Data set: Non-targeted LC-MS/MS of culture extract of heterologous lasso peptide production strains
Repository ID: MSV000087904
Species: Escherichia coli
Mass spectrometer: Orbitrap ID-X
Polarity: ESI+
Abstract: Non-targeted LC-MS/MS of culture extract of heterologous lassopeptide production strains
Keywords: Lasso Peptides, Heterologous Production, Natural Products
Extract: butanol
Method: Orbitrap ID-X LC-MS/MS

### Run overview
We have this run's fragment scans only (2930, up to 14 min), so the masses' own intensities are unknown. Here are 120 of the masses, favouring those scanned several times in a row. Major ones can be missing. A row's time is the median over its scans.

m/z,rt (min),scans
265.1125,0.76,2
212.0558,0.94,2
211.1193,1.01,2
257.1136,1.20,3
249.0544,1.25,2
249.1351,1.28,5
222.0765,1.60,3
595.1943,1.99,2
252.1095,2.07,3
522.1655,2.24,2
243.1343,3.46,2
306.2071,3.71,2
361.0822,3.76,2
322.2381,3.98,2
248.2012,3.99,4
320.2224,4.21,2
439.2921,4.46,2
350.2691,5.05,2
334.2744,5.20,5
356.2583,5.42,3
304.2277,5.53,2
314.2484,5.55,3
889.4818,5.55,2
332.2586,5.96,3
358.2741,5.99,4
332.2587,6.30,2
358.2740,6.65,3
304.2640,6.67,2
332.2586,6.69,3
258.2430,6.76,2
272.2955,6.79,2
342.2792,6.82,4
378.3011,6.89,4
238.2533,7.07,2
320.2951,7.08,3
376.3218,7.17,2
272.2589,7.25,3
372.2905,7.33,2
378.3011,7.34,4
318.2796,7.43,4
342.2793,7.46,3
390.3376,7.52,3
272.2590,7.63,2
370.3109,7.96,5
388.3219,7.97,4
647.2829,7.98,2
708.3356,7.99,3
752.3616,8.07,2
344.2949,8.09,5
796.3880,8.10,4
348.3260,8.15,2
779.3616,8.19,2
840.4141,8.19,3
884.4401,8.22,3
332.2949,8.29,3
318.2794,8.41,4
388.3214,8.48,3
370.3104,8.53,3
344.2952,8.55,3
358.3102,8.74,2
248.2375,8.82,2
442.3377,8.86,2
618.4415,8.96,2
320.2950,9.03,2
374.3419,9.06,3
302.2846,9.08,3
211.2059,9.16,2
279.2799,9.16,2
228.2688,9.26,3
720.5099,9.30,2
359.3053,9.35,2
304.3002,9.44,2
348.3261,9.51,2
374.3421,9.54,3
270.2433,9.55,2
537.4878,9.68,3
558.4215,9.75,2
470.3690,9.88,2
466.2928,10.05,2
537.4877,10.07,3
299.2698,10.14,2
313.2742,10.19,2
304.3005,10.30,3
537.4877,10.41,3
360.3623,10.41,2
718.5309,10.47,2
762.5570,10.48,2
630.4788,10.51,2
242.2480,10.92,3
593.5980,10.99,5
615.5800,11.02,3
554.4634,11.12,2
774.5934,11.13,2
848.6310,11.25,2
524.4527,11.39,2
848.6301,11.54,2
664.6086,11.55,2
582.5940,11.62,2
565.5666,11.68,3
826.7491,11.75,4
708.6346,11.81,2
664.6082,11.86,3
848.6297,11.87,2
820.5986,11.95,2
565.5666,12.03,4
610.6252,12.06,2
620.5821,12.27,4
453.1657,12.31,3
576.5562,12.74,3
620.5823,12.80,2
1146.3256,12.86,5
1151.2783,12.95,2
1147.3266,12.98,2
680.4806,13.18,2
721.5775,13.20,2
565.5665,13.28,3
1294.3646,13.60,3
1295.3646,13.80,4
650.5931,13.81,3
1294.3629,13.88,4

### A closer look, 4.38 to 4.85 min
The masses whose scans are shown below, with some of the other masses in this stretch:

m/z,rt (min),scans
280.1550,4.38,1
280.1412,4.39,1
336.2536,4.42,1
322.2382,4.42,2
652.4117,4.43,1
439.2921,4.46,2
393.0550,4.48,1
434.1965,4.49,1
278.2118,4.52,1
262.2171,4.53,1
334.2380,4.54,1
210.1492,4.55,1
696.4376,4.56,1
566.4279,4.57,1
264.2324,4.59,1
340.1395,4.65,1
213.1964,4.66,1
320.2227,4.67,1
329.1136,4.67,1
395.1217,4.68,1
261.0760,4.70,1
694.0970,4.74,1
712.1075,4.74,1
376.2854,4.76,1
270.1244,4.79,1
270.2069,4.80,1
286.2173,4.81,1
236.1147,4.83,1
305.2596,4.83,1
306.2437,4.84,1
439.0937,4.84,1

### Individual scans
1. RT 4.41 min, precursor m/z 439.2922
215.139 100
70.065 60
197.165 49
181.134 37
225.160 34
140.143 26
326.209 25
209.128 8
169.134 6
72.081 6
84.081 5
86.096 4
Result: C22H39N4O5+; most likely C22H38N4O5 as [M+H]+. No structure assigned. Confidence 0.94. Likely class: Carboxylic acids and derivatives.
Assigned peaks: 326.209: C18H30O5+• | 225.160: C12H21N2O2+ | 215.139: C10H19N2O3+ | 209.128: C11H17N2O2+ | 197.165: C11H21N2O+ | 181.134: C10H17N2O+ | 169.134: C9H17N2O+ | 140.143: C9H18N+ | 86.096: C5H12N+ | 84.081: C5H10N+ | 72.081: C4H10N+ | 70.065: C4H8N+

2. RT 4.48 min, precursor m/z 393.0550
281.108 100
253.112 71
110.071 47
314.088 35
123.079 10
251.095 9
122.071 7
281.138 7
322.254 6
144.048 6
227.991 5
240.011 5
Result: Small ions: 122.071 C6H8N3+, 110.071 C5H8N3+. No confident formula. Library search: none.

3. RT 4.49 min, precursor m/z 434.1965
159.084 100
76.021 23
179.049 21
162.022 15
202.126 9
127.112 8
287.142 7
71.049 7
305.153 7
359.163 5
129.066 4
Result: C18H32N3O7S+; most likely C18H31N3O7S as [M+H]+. No structure assigned. Confidence 0.96. Likely class: Carboxylic acids and derivatives.
Structure candidates for C18H31N3O7S [M+H]+, most likely first: CCCCCC(=O)CCSCC(NC(=O)CCC(N)C(=O)O)C(=O)NCC(=O)O (in silico): 21% | other: 79%
Assigned peaks: 359.163: C16H27N2O5S+ (C2H5NO2 lost) | 305.153: C13H25N2O4S+ | 287.142: C13H23N2O3S+ | 202.126: C10H20NOS+ | 162.022: C5H8NO3S+ | 159.084: C8H15OS+ | 127.112: C8H15O+ | 76.021: C2H6NS+ | 71.049: C4H7O+

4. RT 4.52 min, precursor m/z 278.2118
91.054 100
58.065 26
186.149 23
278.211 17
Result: C17H28NO2+; most likely C17H28NO2 as [M]+. No structure assigned. Confidence 0.91. Likely class: Benzene and substituted derivatives.
Structure candidates for C17H28NO2 [M]+, most likely first: C[N+](C)(CCCCCCCC(=O)O)Cc1ccccc1 (in silico): 24% | other: 76%
Assigned peaks: 278.211: precursor | 186.149: C10H20NO2+ (C7H8 lost) | 91.054: C7H7+ | 58.065: C3H8N+

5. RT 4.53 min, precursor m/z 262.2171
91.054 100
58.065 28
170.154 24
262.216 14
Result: Ion formula C17H28NO+; adduct and structure open. Confidence 0.97. Likely class: Benzene and substituted derivatives.
Structure candidates for C17H28NO [M]+, most likely first: CC(=O)CCCCCC[N+](C)(C)Cc1ccccc1 (in silico): 10% | CCCCCCC(=O)C[N+](C)(C)Cc1ccccc1 (in silico): 6% | other: 84%
Assigned peaks: 262.216: precursor | 170.154: C10H20NO+ (C7H8 lost) | 91.054: C7H7+ | 58.065: C3H8N+

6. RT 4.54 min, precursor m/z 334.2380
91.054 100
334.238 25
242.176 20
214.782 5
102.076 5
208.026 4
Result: Tentatively carbetapentane, CCN(CC)CCOCCOC(=O)C1(c2ccccc2)CCCC1 or a related isomer (C20H31NO3, [M+H]+). Confidence 0.53.
Structure candidates for C20H31NO3 [M+H]+, most likely first: carbetapentane, CCN(CC)CCOCCOC(=O)C1(c2ccccc2)CCCC1: 49% | other: 51%
Assigned peaks: 334.238: precursor | 242.176: C13H24NO3+ (C7H8 lost) | 91.054: C7H7+

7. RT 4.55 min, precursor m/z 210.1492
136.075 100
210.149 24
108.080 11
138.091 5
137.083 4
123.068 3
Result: Ion formula C12H20NO2+; adduct and structure open. Confidence 1.00. Likely class: Pyridines and derivatives.
Assigned peaks: 210.149: precursor | 138.091: C8H12NO+ (C4H8O lost) | 136.075: C8H10NO+ (C4H10O lost) | 108.080: C7H10N+

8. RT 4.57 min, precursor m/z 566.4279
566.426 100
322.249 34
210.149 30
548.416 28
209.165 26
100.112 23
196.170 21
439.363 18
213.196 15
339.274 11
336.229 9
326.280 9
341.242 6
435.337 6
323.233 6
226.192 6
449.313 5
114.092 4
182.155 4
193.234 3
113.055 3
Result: C30H56N5O5+; most likely C30H55N5O5 as [M+H]+. No structure assigned. Confidence 0.78.
Assigned peaks: 566.426: precursor | 548.416: C30H54N5O4+ (H2O lost) | 439.363: C24H47N4O3+ | 435.337: C29H43N2O+ | 341.242: C18H33N2O4+ | 339.274: C18H35N4O2+ | 326.280: C18H36N3O2+ | 323.233: C18H31N2O3+ | 322.249: C18H32N3O2+ | 213.196: C12H25N2O+ | 210.149: C12H20NO2+ | 209.165: C12H21N2O+ | 196.170: C12H22NO+ | 182.155: C11H20NO+ | 114.092: C6H12NO+ | 100.112: C6H14N+

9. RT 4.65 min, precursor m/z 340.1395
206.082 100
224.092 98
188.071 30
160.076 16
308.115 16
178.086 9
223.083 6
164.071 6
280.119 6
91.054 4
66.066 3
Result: C16H22NO7+; most likely C16H21NO7 as [M+H]+. No structure assigned. Confidence 0.73.
Assigned peaks: 224.092: C11H14NO4+ | 206.082: C11H12NO3+ | 188.071: C11H10NO2+ | 178.086: C10H12NO2+ | 164.071: C9H10NO2+ | 160.076: C10H10NO+ | 91.054: C7H7+

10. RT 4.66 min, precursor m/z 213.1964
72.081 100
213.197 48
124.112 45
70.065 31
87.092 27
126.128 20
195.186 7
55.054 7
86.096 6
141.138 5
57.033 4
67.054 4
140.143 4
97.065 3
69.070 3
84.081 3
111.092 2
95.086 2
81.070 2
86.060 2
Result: C12H25N2O+; most likely C12H24N2O as [M+H]+. No structure assigned. Confidence 0.84.
Assigned peaks: 213.197: precursor | 195.186: C12H23N2+ (H2O lost) | 141.138: C8H17N2+ (C4H8O lost) | 126.128: C8H16N+ (C4H9NO lost) | 124.112: C8H14N+ (C4H11NO lost) | 87.092: C4H11N2+ | 86.096: C5H12N+ | 72.081: C4H10N+ | 70.065: C4H8N+ | 67.054: C5H7+ | 57.033: C3H5O+ | 55.054: C4H7+

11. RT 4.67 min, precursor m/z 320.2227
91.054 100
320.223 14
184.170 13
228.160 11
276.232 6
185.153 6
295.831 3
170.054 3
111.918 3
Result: Ion formula C19H30NO3+; adduct and structure open. Confidence 0.99.
Assigned peaks: 320.223: precursor | 276.232: C18H30NO+ (CO2 lost) | 228.160: C12H22NO3+ (C7H8 lost) | 185.153: C11H21O2+ | 184.170: C11H22NO+ | 91.054: C7H7+

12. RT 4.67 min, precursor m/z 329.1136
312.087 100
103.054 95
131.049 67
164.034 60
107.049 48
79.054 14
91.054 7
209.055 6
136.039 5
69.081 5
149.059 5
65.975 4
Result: Tentative composition C17H17N2O5+. Confidence 0.79.
Assigned peaks: 312.087: C17H14NO5+ (NH3 lost) | 209.055: C9H9N2O4+ | 164.034: C8H6NO3+ | 149.059: C9H9O2+ | 136.039: C7H6NO2+ | 131.049: C9H7O+ | 107.049: C7H7O+ | 103.054: C8H7+ | 91.054: C7H7+ | 79.054: C6H7+

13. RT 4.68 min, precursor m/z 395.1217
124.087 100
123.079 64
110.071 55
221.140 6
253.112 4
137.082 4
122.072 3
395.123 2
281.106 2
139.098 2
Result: Small ions: 124.087 C6H10N3+, 110.071 C5H8N3+. No confident formula. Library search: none.

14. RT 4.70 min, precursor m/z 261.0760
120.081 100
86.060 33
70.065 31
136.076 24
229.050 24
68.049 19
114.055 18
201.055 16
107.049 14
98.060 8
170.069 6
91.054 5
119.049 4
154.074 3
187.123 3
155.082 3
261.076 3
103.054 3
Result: Mass differences fit CH4O to 229.050, C2H4O2 to 201.055. Small ions: 114.055 C5H8NO2+, 107.049 C7H7O+, 98.060 C5H8NO+, 86.060 C4H8NO+, 70.065 C4H8N+, 68.049 C4H6N+. No confident formula. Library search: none.

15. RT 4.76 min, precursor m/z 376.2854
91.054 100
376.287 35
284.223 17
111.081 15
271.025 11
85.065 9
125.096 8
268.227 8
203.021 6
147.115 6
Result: Ion formula C23H38NO3+; adduct and structure open. Confidence 1.00.
Assigned peaks: 376.287: precursor | 284.223: C16H30NO3+ (C7H8 lost) | 268.227: C16H30NO2+ | 125.096: C8H13O+ | 111.081: C7H11O+ | 91.054: C7H7+ | 85.065: C5H9O+

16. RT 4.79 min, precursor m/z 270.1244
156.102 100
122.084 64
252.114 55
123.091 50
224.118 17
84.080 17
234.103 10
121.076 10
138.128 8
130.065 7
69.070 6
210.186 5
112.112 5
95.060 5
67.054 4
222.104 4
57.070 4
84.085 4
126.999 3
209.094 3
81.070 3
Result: C15H16N3O2+; most likely C15H15N3O2 as [M+H]+. No structure assigned. Confidence 0.91.
Assigned peaks: 252.114: C15H14N3O+ (H2O lost) | 234.103: C15H12N3+ (2 H2O lost) | 224.118: C14H14N3+ (CH2O2 lost) | 130.065: C9H8N+ | 123.091: C7H11N2+ | 122.084: C7H10N2+• | 121.076: C7H9N2+ | 95.060: C5H7N2+ | 84.080: C5H10N+ | 69.070: C5H9+ | 67.054: C5H7+ | 57.070: C4H9+

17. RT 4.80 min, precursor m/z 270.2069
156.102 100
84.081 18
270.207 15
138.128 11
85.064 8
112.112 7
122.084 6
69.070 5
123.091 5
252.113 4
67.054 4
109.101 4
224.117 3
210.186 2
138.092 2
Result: C15H28NO3+; most likely C15H27NO3 as [M+H]+. No structure assigned. Confidence 0.90.
Assigned peaks: 270.207: precursor | 156.102: C8H14NO2+ | 138.128: C9H16N+ | 112.112: C7H14N+ | 85.064: C5H9O+ | 84.081: C5H10N+ | 69.070: C5H9+ | 67.054: C5H7+

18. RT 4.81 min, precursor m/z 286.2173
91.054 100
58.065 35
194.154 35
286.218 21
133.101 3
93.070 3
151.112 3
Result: C19H28NO+; most likely C19H28NO as [M]+. No structure assigned. Confidence 0.73.
Assigned peaks: 286.218: precursor | 194.154: C12H20NO+ (C7H8 lost) | 91.054: C7H7+ | 58.065: C3H8N+

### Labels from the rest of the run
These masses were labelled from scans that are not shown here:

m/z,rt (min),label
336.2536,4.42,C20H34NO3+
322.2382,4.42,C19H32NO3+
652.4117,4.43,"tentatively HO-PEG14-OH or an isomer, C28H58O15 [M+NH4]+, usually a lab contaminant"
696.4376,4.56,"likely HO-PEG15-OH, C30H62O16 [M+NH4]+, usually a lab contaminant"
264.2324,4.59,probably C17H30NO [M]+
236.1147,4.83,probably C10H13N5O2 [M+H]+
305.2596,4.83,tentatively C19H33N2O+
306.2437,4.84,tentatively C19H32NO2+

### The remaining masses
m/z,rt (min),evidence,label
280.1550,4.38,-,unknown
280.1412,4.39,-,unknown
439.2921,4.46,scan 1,probably C22H38N4O5 [M+H]+
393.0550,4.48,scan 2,unknown
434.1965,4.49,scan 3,probably C18H31N3O7S [M+H]+
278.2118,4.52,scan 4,probably C17H28NO2 [M]+
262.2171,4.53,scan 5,C17H28NO+
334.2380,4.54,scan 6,"tentatively carbetapentane or an isomer, C20H31NO3 [M+H]+"
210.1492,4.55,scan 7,C12H20NO2+
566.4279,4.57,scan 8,probably C30H55N5O5 [M+H]+
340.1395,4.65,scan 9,probably C16H21NO7 [M+H]+
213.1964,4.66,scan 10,probably C12H24N2O [M+H]+
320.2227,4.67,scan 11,C19H30NO3+
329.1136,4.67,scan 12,tentatively C17H17N2O5+
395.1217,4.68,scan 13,unknown
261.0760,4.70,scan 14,unknown
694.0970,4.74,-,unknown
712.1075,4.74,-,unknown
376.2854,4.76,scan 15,C23H38NO3+
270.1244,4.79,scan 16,probably C15H15N3O2 [M+H]+
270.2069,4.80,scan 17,probably C15H27NO3 [M+H]+
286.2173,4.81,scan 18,probably C19H28NO [M]+
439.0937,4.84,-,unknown